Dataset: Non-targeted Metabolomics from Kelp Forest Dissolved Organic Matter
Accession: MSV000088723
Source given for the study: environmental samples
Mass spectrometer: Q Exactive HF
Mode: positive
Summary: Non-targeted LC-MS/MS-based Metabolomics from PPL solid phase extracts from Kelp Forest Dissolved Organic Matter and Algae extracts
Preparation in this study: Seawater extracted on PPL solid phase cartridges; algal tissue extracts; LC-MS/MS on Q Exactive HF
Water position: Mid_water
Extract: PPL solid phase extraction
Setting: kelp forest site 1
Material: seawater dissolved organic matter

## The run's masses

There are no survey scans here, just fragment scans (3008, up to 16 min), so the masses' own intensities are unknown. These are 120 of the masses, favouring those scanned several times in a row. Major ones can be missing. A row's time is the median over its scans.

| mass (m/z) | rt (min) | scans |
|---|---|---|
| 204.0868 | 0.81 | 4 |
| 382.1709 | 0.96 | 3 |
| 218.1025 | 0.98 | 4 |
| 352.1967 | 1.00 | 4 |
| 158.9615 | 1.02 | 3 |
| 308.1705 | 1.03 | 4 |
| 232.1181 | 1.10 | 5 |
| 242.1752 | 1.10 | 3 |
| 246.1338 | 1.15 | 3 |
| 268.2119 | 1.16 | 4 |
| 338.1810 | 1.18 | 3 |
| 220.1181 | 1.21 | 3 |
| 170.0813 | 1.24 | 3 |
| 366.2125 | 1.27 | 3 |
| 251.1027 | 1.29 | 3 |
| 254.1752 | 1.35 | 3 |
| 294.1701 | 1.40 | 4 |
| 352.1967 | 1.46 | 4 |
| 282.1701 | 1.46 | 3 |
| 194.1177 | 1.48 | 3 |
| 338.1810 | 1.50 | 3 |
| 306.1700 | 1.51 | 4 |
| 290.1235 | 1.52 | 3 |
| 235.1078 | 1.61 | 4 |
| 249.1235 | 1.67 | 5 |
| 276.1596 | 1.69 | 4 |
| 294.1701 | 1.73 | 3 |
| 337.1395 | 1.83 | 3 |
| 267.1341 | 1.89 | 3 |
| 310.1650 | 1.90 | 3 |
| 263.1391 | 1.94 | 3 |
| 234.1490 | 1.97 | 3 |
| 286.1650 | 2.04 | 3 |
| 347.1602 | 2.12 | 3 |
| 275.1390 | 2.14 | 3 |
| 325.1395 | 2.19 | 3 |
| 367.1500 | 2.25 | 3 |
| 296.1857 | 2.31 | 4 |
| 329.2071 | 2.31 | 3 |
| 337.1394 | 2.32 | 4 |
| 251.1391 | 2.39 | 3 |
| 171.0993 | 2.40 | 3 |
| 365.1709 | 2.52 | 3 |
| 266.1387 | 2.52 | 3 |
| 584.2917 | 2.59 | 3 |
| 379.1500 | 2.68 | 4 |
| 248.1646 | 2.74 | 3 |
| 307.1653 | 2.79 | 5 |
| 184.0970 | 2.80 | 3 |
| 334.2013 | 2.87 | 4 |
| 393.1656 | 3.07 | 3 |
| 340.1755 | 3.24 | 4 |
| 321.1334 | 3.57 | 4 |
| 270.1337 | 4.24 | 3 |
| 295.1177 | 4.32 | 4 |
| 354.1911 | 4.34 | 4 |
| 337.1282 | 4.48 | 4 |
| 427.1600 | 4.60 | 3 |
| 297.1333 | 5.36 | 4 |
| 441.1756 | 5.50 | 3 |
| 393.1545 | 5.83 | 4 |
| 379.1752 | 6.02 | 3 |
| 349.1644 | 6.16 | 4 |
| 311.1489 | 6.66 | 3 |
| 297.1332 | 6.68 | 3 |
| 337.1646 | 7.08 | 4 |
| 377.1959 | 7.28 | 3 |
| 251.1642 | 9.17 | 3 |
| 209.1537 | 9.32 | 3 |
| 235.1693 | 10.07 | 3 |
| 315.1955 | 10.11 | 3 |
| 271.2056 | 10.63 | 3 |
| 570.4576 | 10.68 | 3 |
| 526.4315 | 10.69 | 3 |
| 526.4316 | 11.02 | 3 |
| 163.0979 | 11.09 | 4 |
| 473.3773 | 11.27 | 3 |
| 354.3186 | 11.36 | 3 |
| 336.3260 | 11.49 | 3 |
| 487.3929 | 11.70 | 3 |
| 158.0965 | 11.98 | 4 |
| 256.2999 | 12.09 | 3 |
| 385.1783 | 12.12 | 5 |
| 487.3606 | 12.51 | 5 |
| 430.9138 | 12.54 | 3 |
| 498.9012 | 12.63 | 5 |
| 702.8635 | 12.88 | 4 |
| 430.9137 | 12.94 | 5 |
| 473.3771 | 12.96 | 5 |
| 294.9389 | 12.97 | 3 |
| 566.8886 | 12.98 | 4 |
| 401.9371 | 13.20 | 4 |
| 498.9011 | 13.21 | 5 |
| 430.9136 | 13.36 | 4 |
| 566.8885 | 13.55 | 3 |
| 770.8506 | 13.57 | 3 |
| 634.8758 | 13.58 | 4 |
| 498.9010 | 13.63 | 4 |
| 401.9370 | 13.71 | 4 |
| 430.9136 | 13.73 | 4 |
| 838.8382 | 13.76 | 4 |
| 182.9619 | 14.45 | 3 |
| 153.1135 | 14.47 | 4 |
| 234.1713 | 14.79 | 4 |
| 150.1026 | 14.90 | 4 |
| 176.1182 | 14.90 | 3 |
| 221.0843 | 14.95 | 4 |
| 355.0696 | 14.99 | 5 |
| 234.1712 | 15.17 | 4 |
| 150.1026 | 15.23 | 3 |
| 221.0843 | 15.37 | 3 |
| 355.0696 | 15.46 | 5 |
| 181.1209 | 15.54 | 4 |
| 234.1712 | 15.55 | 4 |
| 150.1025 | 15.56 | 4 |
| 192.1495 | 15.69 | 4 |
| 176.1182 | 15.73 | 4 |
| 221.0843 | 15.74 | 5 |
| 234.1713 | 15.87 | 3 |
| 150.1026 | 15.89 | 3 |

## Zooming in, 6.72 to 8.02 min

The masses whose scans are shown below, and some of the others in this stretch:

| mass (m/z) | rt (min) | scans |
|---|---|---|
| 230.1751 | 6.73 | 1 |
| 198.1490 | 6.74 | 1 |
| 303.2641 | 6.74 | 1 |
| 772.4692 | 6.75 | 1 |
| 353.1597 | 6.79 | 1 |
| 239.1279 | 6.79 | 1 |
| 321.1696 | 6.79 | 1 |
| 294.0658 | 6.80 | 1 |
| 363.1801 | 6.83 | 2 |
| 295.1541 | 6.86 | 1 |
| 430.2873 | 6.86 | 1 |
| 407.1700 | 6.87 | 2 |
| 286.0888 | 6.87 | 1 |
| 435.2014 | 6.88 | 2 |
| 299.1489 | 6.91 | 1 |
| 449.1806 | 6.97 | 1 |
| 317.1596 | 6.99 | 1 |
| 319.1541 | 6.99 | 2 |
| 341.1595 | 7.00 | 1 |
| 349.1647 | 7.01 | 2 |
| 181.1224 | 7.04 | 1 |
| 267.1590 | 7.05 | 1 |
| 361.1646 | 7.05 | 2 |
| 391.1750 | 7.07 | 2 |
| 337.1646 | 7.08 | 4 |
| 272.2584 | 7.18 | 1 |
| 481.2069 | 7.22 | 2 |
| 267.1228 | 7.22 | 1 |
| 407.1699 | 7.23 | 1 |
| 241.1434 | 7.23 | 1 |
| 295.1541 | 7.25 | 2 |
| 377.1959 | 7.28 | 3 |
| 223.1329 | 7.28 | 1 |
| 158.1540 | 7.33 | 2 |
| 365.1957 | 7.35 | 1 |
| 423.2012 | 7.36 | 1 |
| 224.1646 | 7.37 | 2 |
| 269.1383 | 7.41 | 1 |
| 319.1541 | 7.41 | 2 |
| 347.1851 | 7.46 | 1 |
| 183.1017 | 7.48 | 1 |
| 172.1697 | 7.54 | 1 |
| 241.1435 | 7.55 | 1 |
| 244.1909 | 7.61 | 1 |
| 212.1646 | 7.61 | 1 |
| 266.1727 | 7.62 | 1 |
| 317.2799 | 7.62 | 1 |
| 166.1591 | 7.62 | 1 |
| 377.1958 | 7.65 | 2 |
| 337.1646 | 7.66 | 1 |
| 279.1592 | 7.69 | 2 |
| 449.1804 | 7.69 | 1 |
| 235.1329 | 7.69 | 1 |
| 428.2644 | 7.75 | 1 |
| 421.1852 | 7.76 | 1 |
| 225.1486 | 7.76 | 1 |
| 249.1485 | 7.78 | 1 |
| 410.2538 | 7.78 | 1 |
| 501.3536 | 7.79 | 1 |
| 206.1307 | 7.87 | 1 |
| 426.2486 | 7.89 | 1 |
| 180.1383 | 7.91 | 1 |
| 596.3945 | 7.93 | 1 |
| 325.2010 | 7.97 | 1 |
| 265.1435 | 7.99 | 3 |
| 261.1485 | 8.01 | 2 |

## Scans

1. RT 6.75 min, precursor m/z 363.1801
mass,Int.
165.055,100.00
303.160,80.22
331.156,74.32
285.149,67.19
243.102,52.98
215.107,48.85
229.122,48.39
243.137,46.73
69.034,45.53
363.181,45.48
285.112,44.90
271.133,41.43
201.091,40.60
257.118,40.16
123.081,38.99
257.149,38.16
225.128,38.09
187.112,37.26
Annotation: C20H27O6+; most likely C20H26O6 as [M+H]+. No structure assigned. Confidence 0.83.
Structure candidates for C20H26O6 [M+H]+, most likely first:
  26% Scabrolide C, C=C(C)C1CC(=O)CC2OC(C)(CC2=O)CC2C=C(C(=O)O2)C(OC)C1
  11% Norcembrene 5, C=C(C)C1CC=C(C(=O)OC)CC(=O)CC2(C)CC(=O)C(CC(=O)C1)O2
  5% COC1(C(C)C)OC2CC3(C)OC(=CC3=O)C(C)=CC3OC(=O)C1(C)C32
  58% something else
Assigned peaks:
  m/z 69.034 C4H5O+
  m/z 123.081 C8H11O+
  m/z 165.055 C9H9O3+
  m/z 187.112 C13H15O+
  m/z 201.091 C13H13O2+
  m/z 215.107 C14H15O2+
  m/z 225.128 C16H17O+
  m/z 229.122 C15H17O2+
  m/z 243.102 C15H15O3+
  m/z 257.118 C16H17O3+
  m/z 271.133 C17H19O3+
  m/z 285.112 C17H17O4+
  m/z 285.149 C18H21O3+
  m/z 303.160 C18H23O4+
  m/z 363.181 C20H27O6+ precursor

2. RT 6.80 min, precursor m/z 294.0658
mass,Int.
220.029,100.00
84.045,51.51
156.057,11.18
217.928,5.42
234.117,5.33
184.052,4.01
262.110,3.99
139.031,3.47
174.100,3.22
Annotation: Tentative formulas, best first: C11H18ClNO4P+ 0.17. Small ions: 84.045 C4H6NO+.

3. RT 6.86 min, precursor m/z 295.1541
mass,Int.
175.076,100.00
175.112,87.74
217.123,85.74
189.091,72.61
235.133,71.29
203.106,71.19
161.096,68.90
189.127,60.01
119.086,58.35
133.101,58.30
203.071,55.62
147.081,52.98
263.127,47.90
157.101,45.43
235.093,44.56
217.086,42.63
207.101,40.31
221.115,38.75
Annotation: Ion formula C16H23O5+; adduct and structure open. Confidence 1.00.
Assigned peaks:
  m/z 119.086 C9H11+
  m/z 133.101 C10H13+
  m/z 147.081 C10H11O+
  m/z 157.101 C12H13+
  m/z 161.096 C11H13O+
  m/z 175.076 C11H11O2+
  m/z 175.112 C12H15O+
  m/z 189.091 C12H13O2+
  m/z 189.127 C13H17O+
  m/z 203.106 C13H15O2+
  m/z 217.086 C13H13O3+
  m/z 217.123 C14H17O2+
  m/z 235.133 C14H19O3+
  m/z 263.127 C15H19O4+

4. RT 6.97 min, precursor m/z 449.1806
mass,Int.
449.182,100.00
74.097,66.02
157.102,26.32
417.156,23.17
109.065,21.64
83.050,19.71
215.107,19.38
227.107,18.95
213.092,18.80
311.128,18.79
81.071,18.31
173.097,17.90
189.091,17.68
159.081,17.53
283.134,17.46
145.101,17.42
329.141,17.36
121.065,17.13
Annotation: Neutral losses: CH4O to 417.156. Small ions: 157.102 C12H13+, 145.101 C11H13+, 121.065 C8H9O+, 109.065 C7H9O+, 83.050 C5H7O+.

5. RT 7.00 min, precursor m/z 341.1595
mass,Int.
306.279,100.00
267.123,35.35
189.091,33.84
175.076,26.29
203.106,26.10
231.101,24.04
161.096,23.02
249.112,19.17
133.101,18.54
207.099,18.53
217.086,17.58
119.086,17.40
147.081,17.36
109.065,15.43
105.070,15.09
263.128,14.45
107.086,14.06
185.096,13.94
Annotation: C17H25O7+; most likely C17H24O7 as [M+H]+. No structure assigned. Confidence 0.89.
Assigned peaks:
  m/z 105.070 C8H9+
  m/z 107.086 C8H11+
  m/z 109.065 C7H9O+
  m/z 119.086 C9H11+
  m/z 133.101 C10H13+
  m/z 147.081 C10H11O+
  m/z 161.096 C11H13O+
  m/z 175.076 C11H11O2+
  m/z 185.096 C13H13O+
  m/z 189.091 C12H13O2+
  m/z 263.128 C15H19O4+
  m/z 267.123 C14H19O5+

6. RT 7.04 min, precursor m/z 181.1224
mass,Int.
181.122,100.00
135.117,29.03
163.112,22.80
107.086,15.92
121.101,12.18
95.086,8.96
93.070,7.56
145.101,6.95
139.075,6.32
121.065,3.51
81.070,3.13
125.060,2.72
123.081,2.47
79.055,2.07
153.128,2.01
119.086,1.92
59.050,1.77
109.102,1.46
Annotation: Dihydroactinidiolide, C11H16O2, [M+H]+, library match (level 2). SMILES CC12CCCC(C)(C)C1=CC(=O)O2.
Assigned peaks:
  m/z 59.050 C3H7O+
  m/z 79.055 C6H7+
  m/z 81.070 C6H9+
  m/z 93.070 C7H9+
  m/z 95.086 C7H11+
  m/z 107.086 C8H11+
  m/z 109.102 C8H13+
  m/z 119.086 C9H11+
  m/z 121.065 C8H9O+
  m/z 121.101 C9H13+
  m/z 123.081 C8H11O+
  m/z 125.060 C7H9O2+
  m/z 135.117 C10H15+
  m/z 139.075 C8H11O2+
  m/z 145.101 C11H13+
  m/z 153.128 C10H17O+
  m/z 163.112 C11H15O+
  m/z 181.122 C11H17O2+ precursor

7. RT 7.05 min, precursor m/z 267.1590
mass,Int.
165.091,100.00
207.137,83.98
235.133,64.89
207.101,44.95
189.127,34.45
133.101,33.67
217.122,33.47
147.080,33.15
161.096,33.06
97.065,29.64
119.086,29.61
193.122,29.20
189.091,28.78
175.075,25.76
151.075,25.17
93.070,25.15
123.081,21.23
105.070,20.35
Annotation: Ion formula C15H23O4+; adduct and structure open. Confidence 1.00.
Assigned peaks:
  m/z 93.070 C7H9+
  m/z 97.065 C6H9O+
  m/z 105.070 C8H9+
  m/z 119.086 C9H11+
  m/z 123.081 C8H11O+
  m/z 133.101 C10H13+
  m/z 147.080 C10H11O+
  m/z 151.075 C9H11O2+
  m/z 161.096 C11H13O+
  m/z 165.091 C10H13O2+
  m/z 189.091 C12H13O2+
  m/z 189.127 C13H17O+
  m/z 193.122 C12H17O2+
  m/z 207.101 C12H15O3+
  m/z 207.137 C13H19O2+
  m/z 217.122 C14H17O2+
  m/z 235.133 C14H19O3+

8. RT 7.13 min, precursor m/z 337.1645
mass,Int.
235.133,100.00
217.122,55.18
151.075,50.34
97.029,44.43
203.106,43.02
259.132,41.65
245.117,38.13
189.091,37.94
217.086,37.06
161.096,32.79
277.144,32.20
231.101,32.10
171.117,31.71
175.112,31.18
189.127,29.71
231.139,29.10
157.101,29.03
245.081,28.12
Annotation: Ion formula C18H25O6+; adduct and structure open. Confidence 1.00.
Assigned peaks:
  m/z 97.029 C5H5O2+
  m/z 151.075 C9H11O2+
  m/z 157.101 C12H13+
  m/z 161.096 C11H13O+
  m/z 171.117 C13H15+
  m/z 175.112 C12H15O+
  m/z 189.091 C12H13O2+
  m/z 189.127 C13H17O+
  m/z 217.086 C13H13O3+
  m/z 217.122 C14H17O2+
  m/z 231.139 C15H19O2+
  m/z 235.133 C14H19O3+
  m/z 245.117 C15H17O3+
  m/z 277.144 C16H21O4+

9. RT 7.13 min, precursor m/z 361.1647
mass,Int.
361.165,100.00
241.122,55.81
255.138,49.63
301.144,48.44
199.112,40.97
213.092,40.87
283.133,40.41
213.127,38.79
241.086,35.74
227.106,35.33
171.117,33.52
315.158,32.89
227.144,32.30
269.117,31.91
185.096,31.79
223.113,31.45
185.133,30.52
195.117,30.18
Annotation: C20H25O6+; most likely C20H24O6 as [M+H]+. No structure assigned. Confidence 0.94.
Assigned peaks:
  m/z 171.117 C13H15+
  m/z 185.096 C13H13O+
  m/z 185.133 C14H17+
  m/z 195.117 C15H15+
  m/z 199.112 C14H15O+
  m/z 213.092 C14H13O2+
  m/z 223.113 C16H15O+
  m/z 227.106 C15H15O2+
  m/z 227.144 C16H19O+
  m/z 241.086 C15H13O3+
  m/z 255.138 C17H19O2+
  m/z 283.133 C18H19O3+
  m/z 301.144 C18H21O4+
  m/z 361.165 C20H25O6+ precursor

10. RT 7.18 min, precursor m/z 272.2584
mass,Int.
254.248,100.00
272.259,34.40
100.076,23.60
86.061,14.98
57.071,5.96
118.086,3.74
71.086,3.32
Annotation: C16H34NO2+; most likely C16H33NO2 as [M+H]+. No structure assigned. Confidence 0.80.
Structure candidates for C16H33NO2 [M+H]+, most likely first:
  11% CCCCCCCCCCCCN1CCOC(O)C1 (in silico)
  89% something else
Assigned peaks:
  m/z 57.071 C4H9+
  m/z 86.061 C4H8NO+
  m/z 100.076 C5H10NO+
  m/z 254.248 C16H32NO+
  m/z 272.259 C16H34NO2+ precursor

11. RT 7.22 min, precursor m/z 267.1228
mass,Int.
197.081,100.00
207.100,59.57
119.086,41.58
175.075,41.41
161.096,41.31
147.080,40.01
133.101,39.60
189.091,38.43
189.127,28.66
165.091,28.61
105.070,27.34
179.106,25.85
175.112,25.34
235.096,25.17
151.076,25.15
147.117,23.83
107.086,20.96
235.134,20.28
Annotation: Ion formula C14H19O5+; adduct and structure open. Confidence 0.99.
Assigned peaks:
  m/z 105.070 C8H9+
  m/z 107.086 C8H11+
  m/z 119.086 C9H11+
  m/z 133.101 C10H13+
  m/z 147.080 C10H11O+
  m/z 147.117 C11H15+
  m/z 151.076 C9H11O2+
  m/z 161.096 C11H13O+
  m/z 165.091 C10H13O2+
  m/z 175.075 C11H11O2+
  m/z 175.112 C12H15O+
  m/z 179.106 C11H15O2+
  m/z 189.091 C12H13O2+
  m/z 189.127 C13H17O+
  m/z 197.081 C10H13O4+

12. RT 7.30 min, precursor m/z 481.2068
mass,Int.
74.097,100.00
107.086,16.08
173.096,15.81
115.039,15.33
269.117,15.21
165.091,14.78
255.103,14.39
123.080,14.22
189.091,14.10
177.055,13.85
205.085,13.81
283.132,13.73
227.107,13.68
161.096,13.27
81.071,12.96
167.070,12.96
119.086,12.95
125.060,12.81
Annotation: Small ions: 125.060 C7H9O2+, 123.080 C8H11O+, 119.086 C9H11+, 115.039 C5H7O3+, 107.086 C8H11+.

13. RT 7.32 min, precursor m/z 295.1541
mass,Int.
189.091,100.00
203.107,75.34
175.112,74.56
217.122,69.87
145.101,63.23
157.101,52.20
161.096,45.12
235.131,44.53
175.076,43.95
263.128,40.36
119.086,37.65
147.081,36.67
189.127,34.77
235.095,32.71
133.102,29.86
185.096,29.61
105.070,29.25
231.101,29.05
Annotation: Ion formula C16H23O5+; adduct and structure open. Confidence 1.00.
Assigned peaks:
  m/z 105.070 C8H9+
  m/z 119.086 C9H11+
  m/z 133.102 C10H13+
  m/z 145.101 C11H13+
  m/z 147.081 C10H11O+
  m/z 157.101 C12H13+
  m/z 161.096 C11H13O+
  m/z 175.076 C11H11O2+
  m/z 175.112 C12H15O+
  m/z 185.096 C13H13O+
  m/z 189.091 C12H13O2+
  m/z 189.127 C13H17O+
  m/z 203.107 C13H15O2+
  m/z 217.122 C14H17O2+
  m/z 231.101 C14H15O3+
  m/z 263.128 C15H19O4+

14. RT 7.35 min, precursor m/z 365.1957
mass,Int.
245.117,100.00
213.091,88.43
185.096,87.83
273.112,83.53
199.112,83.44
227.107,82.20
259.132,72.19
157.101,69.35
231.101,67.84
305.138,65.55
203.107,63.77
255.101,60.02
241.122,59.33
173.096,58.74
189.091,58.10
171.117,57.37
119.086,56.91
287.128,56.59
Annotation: Ion formula C20H29O6+; adduct and structure open. Confidence 1.00.
Assigned peaks:
  m/z 119.086 C9H11+
  m/z 157.101 C12H13+
  m/z 171.117 C13H15+
  m/z 173.096 C12H13O+
  m/z 185.096 C13H13O+
  m/z 189.091 C12H13O2+
  m/z 199.112 C14H15O+
  m/z 203.107 C13H15O2+
  m/z 231.101 C14H15O3+
  m/z 245.117 C15H17O3+
  m/z 259.132 C16H19O3+
  m/z 287.128 C17H19O4+
  m/z 305.138 C17H21O5+

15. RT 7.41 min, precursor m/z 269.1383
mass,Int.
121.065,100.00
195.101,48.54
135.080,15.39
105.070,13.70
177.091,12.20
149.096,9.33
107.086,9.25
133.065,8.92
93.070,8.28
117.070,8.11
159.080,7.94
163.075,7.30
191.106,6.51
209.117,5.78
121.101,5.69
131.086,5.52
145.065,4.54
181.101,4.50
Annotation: C14H21O5+; most likely C14H20O5 as [M+H]+. No structure assigned. Confidence 0.90.
Assigned peaks:
  m/z 93.070 C7H9+
  m/z 105.070 C8H9+
  m/z 107.086 C8H11+
  m/z 117.070 C9H9+
  m/z 121.065 C8H9O+
  m/z 121.101 C9H13+
  m/z 131.086 C10H11+
  m/z 133.065 C9H9O+
  m/z 135.080 C9H11O+
  m/z 145.065 C10H9O+
  m/z 149.096 C10H13O+
  m/z 159.080 C11H11O+
  m/z 163.075 C10H11O2+
  m/z 177.091 C11H13O2+
  m/z 195.101 C11H15O3+
  m/z 209.117 C12H17O3+

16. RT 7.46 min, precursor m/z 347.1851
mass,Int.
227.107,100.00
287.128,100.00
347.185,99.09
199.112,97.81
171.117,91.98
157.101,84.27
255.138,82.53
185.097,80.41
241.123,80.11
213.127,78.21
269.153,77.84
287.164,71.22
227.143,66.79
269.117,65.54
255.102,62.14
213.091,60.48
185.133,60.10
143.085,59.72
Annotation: Ion formula C20H27O5+; adduct and structure open. Confidence 1.00.
Assigned peaks:
  m/z 143.085 C11H11+
  m/z 157.101 C12H13+
  m/z 171.117 C13H15+
  m/z 185.097 C13H13O+
  m/z 185.133 C14H17+
  m/z 199.112 C14H15O+
  m/z 213.091 C14H13O2+
  m/z 213.127 C15H17O+
  m/z 227.107 C15H15O2+
  m/z 227.143 C16H19O+
  m/z 241.123 C16H17O2+
  m/z 255.138 C17H19O2+
  m/z 269.117 C17H17O3+
  m/z 269.153 C18H21O2+
  m/z 287.128 C17H19O4+
  m/z 287.164 C18H23O3+
  m/z 347.185 C20H27O5+ precursor

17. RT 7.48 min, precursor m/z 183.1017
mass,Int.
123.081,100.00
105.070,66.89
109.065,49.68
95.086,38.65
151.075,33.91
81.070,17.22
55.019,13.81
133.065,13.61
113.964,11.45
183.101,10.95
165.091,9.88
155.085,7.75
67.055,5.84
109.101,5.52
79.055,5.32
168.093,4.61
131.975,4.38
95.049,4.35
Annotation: Ion formula C10H15O3+; adduct and structure open. Confidence 0.98.
Assigned peaks:
  m/z 55.019 C3H3O+
  m/z 67.055 C5H7+
  m/z 79.055 C6H7+
  m/z 81.070 C6H9+
  m/z 95.049 C6H7O+
  m/z 95.086 C7H11+
  m/z 105.070 C8H9+
  m/z 109.065 C7H9O+
  m/z 109.101 C8H13+
  m/z 123.081 C8H11O+
  m/z 133.065 C9H9O+
  m/z 151.075 C9H11O2+
  m/z 165.091 C10H13O2+
  m/z 183.101 C10H15O3+ precursor

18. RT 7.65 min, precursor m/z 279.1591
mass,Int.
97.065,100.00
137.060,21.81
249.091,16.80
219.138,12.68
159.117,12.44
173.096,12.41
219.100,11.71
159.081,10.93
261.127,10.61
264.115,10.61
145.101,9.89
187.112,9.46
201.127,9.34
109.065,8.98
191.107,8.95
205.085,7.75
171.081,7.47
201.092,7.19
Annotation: Ion formula C16H23O4+; adduct and structure open. Confidence 1.00.
Assigned peaks:
  m/z 97.065 C6H9O+
  m/z 109.065 C7H9O+
  m/z 137.060 C8H9O2+
  m/z 145.101 C11H13+
  m/z 159.081 C11H11O+
  m/z 159.117 C12H15+
  m/z 173.096 C12H13O+
  m/z 187.112 C13H15O+
  m/z 191.107 C12H15O2+
  m/z 201.092 C13H13O2+
  m/z 201.127 C14H17O+
  m/z 219.138 C14H19O2+

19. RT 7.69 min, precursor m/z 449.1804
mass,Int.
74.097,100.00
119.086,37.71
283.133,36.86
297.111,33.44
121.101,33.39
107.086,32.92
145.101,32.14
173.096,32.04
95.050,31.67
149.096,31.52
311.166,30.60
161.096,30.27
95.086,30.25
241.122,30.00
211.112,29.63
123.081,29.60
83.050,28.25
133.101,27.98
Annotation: Small ions: 161.096 C11H13O+, 145.101 C11H13+, 133.101 C10H13+, 123.081 C8H11O+, 121.101 C9H13+, 119.086 C9H11+, 107.086 C8H11+, 95.086 C7H11+, 95.050 C6H7O+, 83.050 C5H7O+, 74.097 C4H12N+.

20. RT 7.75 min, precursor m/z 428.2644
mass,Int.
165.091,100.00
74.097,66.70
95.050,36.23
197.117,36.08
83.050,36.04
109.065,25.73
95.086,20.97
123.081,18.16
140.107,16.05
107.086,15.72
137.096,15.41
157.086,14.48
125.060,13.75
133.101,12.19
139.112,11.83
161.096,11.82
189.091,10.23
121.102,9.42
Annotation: Ion formula C22H38NO7+; adduct and structure open. Confidence 1.00.
Assigned peaks:
  m/z 74.097 C4H12N+
  m/z 83.050 C5H7O+
  m/z 95.050 C6H7O+
  m/z 95.086 C7H11+
  m/z 107.086 C8H11+
  m/z 109.065 C7H9O+
  m/z 121.102 C9H13+
  m/z 123.081 C8H11O+
  m/z 125.060 C7H9O2+
  m/z 133.101 C10H13+
  m/z 137.096 C9H13O+
  m/z 139.112 C9H15O+
  m/z 140.107 C8H14NO+
  m/z 157.086 C8H13O3+
  m/z 161.096 C11H13O+
  m/z 165.091 C10H13O2+
  m/z 189.091 C12H13O2+
  m/z 197.117 C11H17O3+

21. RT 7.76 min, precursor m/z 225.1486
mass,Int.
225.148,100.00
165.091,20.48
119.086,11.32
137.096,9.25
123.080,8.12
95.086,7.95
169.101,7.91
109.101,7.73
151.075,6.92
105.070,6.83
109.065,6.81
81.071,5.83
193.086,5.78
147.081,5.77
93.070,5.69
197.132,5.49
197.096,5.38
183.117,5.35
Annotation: C13H21O3+; most likely C13H20O3 as [M+H]+. No structure assigned. Confidence 0.84.
Structure candidates for C13H20O3 [M+H]+, most likely first:
  16% Methyl jasmonate, CCC=CCC1C(=O)CCC1CC(=O)OC
  84% something else
Assigned peaks:
  m/z 81.071 C6H9+
  m/z 93.070 C7H9+
  m/z 95.086 C7H11+
  m/z 105.070 C8H9+
  m/z 109.065 C7H9O+
  m/z 109.101 C8H13+
  m/z 119.086 C9H11+
  m/z 123.080 C8H11O+
  m/z 137.096 C9H13O+
  m/z 147.081 C10H11O+
  m/z 151.075 C9H11O2+
  m/z 165.091 C10H13O2+
  m/z 225.148 C13H21O3+ precursor

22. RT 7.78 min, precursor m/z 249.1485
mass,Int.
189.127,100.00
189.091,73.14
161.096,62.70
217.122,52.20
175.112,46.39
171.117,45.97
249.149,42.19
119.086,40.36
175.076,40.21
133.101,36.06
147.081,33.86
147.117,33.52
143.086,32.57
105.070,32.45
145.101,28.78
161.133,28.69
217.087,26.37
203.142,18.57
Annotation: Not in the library, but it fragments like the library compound (CC1C(=O)OC2C1CCC1(C)C(=O)C(=O)C(O)C(C)C21) offset by -31.9898 = -O2. So [M+H]+ of C15H20O3. The link is tentative.
Assigned peaks:
  m/z 105.070 C8H9+
  m/z 119.086 C9H11+
  m/z 133.101 C10H13+
  m/z 143.086 C11H11+
  m/z 145.101 C11H13+
  m/z 147.081 C10H11O+
  m/z 147.117 C11H15+
  m/z 161.096 C11H13O+
  m/z 161.133 C12H17+
  m/z 171.117 C13H15+
  m/z 175.076 C11H11O2+
  m/z 175.112 C12H15O+
  m/z 189.091 C12H13O2+
  m/z 189.127 C13H17O+
  m/z 217.122 C14H17O2+
  m/z 249.149 C15H21O3+ precursor

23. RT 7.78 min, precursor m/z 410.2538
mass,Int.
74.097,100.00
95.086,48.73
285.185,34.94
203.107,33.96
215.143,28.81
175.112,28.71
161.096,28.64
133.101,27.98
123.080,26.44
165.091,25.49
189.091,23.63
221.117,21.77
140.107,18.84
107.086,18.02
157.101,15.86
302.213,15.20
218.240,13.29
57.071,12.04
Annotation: Ion formula C22H36NO6+; adduct and structure open. Confidence 0.99.
Assigned peaks:
  m/z 57.071 C4H9+
  m/z 74.097 C4H12N+
  m/z 95.086 C7H11+
  m/z 107.086 C8H11+
  m/z 123.080 C8H11O+
  m/z 133.101 C10H13+
  m/z 140.107 C8H14NO+
  m/z 157.101 C12H13+
  m/z 161.096 C11H13O+
  m/z 165.091 C10H13O2+
  m/z 175.112 C12H15O+
  m/z 189.091 C12H13O2+
  m/z 203.107 C13H15O2+
  m/z 215.143 C15H19O+
  m/z 221.117 C13H17O3+
  m/z 285.185 C19H25O2+
  m/z 302.213 C19H28NO2+

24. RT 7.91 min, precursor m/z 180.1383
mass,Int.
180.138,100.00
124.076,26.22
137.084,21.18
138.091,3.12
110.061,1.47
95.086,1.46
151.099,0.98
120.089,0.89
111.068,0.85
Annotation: Ion formula C11H18NO+; adduct and structure open. Confidence 1.00.
Assigned peaks:
  m/z 95.086 C7H11+
  m/z 110.061 C6H8NO+
  m/z 124.076 C7H10NO+
  m/z 137.084 C8H11NO+•
  m/z 138.091 C8H12NO+
  m/z 180.138 C11H18NO+ precursor

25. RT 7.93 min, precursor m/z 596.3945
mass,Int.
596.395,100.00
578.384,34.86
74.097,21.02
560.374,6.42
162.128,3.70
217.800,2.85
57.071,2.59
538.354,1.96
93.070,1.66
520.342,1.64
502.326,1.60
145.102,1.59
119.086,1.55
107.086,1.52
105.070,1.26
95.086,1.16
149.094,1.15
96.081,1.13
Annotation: Ion formula C36H54NO6+; adduct and structure open. Confidence 0.96.
Assigned peaks:
  m/z 57.071 C4H9+
  m/z 74.097 C4H12N+
  m/z 93.070 C7H9+
  m/z 107.086 C8H11+
  m/z 119.086 C9H11+
  m/z 145.102 C11H13+
  m/z 162.128 C11H16N+
  m/z 520.342 C33H46NO4+
  m/z 538.354 C33H48NO5+
  m/z 560.374 C36H50NO4+
  m/z 578.384 C36H52NO5+
  m/z 596.395 C36H54NO6+ precursor

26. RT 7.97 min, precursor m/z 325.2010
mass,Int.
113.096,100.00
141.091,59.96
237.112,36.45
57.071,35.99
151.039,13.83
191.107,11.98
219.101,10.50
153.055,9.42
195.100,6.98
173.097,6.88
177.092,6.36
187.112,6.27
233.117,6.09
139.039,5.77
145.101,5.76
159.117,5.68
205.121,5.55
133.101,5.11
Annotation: Ion formula C18H29O5+; adduct and structure open. Confidence 0.91.
Assigned peaks:
  m/z 57.071 C4H9+
  m/z 113.096 C7H13O+
  m/z 133.101 C10H13+
  m/z 139.039 C7H7O3+
  m/z 141.091 C8H13O2+
  m/z 145.101 C11H13+
  m/z 151.039 C8H7O3+
  m/z 153.055 C8H9O3+
  m/z 159.117 C12H15+
  m/z 173.097 C12H13O+
  m/z 177.092 C11H13O2+
  m/z 191.107 C12H15O2+

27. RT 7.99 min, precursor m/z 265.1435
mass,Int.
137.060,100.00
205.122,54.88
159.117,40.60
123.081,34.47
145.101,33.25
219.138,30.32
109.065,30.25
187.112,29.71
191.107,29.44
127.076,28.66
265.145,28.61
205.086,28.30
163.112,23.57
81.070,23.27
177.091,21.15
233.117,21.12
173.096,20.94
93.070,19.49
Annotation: Ion formula C15H21O4+; adduct and structure open. Confidence 1.00.
Assigned peaks:
  m/z 81.070 C6H9+
  m/z 93.070 C7H9+
  m/z 109.065 C7H9O+
  m/z 123.081 C8H11O+
  m/z 127.076 C7H11O2+
  m/z 137.060 C8H9O2+
  m/z 145.101 C11H13+
  m/z 159.117 C12H15+
  m/z 163.112 C11H15O+
  m/z 173.096 C12H13O+
  m/z 177.091 C11H13O2+
  m/z 187.112 C13H15O+
  m/z 191.107 C12H15O2+
  m/z 205.086 C12H13O3+
  m/z 205.122 C13H17O2+
  m/z 219.138 C14H19O2+
  m/z 233.117 C14H17O3+
  m/z 265.145 C15H21O4+ precursor

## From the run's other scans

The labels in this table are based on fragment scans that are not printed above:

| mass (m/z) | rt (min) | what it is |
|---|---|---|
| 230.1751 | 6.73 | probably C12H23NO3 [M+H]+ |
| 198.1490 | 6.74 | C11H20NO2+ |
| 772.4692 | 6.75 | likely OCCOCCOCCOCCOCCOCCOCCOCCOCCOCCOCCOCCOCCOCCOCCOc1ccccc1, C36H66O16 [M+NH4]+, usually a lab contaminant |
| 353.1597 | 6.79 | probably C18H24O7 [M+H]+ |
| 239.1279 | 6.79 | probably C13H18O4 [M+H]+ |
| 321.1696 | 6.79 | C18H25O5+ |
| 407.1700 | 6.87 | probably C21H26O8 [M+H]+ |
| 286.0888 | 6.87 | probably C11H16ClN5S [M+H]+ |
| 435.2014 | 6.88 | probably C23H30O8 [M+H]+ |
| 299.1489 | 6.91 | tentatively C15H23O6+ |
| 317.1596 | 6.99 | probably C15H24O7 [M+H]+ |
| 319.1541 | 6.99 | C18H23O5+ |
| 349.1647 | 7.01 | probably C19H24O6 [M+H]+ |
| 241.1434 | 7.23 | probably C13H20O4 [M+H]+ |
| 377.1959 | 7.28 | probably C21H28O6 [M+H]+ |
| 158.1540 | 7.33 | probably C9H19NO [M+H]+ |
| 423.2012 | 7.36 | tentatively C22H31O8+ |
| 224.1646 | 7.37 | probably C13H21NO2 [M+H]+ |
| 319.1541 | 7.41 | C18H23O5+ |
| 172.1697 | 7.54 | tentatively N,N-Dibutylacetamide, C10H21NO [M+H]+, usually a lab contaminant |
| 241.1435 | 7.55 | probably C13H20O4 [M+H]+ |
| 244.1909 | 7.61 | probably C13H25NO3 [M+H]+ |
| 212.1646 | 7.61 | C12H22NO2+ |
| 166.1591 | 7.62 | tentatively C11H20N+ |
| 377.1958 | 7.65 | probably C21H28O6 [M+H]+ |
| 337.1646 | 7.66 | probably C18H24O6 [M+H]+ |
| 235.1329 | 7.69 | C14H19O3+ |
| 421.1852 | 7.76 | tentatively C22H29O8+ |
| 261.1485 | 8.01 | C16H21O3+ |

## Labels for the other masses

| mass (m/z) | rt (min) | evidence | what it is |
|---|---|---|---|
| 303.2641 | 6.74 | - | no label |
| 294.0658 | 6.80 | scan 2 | no label |
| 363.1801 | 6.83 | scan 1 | probably C20H26O6 [M+H]+ |
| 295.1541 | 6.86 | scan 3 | C16H23O5+ |
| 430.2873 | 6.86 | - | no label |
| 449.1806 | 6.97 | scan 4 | no label |
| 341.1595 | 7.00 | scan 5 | probably C17H24O7 [M+H]+ |
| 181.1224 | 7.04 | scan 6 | putatively Dihydroactinidiolide, C11H16O2 [M+H]+ |
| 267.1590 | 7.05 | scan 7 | C15H23O4+ |
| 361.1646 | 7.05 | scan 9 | probably C20H24O6 [M+H]+ |
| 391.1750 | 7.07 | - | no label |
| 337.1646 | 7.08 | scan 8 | C18H25O6+ |
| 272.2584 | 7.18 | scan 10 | probably C16H33NO2 [M+H]+ |
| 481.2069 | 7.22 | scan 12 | no label |
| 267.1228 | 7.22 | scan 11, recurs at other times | C14H19O5+ (perhaps background, or a peak's tail) |
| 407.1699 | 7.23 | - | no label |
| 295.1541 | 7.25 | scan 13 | C16H23O5+ |
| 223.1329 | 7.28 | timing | probably [M+H-H2O]+ of the molecule that gives 241.1434 (C13H20O4) |
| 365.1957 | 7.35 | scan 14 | C20H29O6+ |
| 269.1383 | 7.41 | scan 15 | probably C14H20O5 [M+H]+ |
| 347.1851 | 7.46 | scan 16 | C20H27O5+ |
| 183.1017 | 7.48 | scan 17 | C10H15O3+ |
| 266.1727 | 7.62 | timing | probably [M+Na]+ of the molecule that gives 244.1909 (C13H25NO3) |
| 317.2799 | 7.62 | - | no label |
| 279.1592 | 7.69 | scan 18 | C16H23O4+ |
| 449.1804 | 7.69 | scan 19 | no label |
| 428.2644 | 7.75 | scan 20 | C22H38NO7+ |
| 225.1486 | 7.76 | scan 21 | probably C13H20O3 [M+H]+ |
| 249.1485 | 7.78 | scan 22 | probably C15H20O3 [M+H]+ |
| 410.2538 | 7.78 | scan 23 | C22H36NO6+ |
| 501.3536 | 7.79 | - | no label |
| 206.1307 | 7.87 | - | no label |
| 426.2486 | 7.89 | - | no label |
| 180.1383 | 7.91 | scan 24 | C11H18NO+ |
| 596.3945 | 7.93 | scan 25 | C36H54NO6+ |
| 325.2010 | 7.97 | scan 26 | C18H29O5+ |
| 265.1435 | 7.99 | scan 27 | C15H21O4+ |

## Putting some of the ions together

- At 7.23 min, 2 masses probably come from one molecule, C13H20O4: 241.1434 [M+H]+ and 223.1329 [M+H-H2O]+.
- At 7.61 min, 2 masses probably come from one molecule, C13H25NO3: 244.1909 [M+H]+ and 266.1727 [M+Na]+.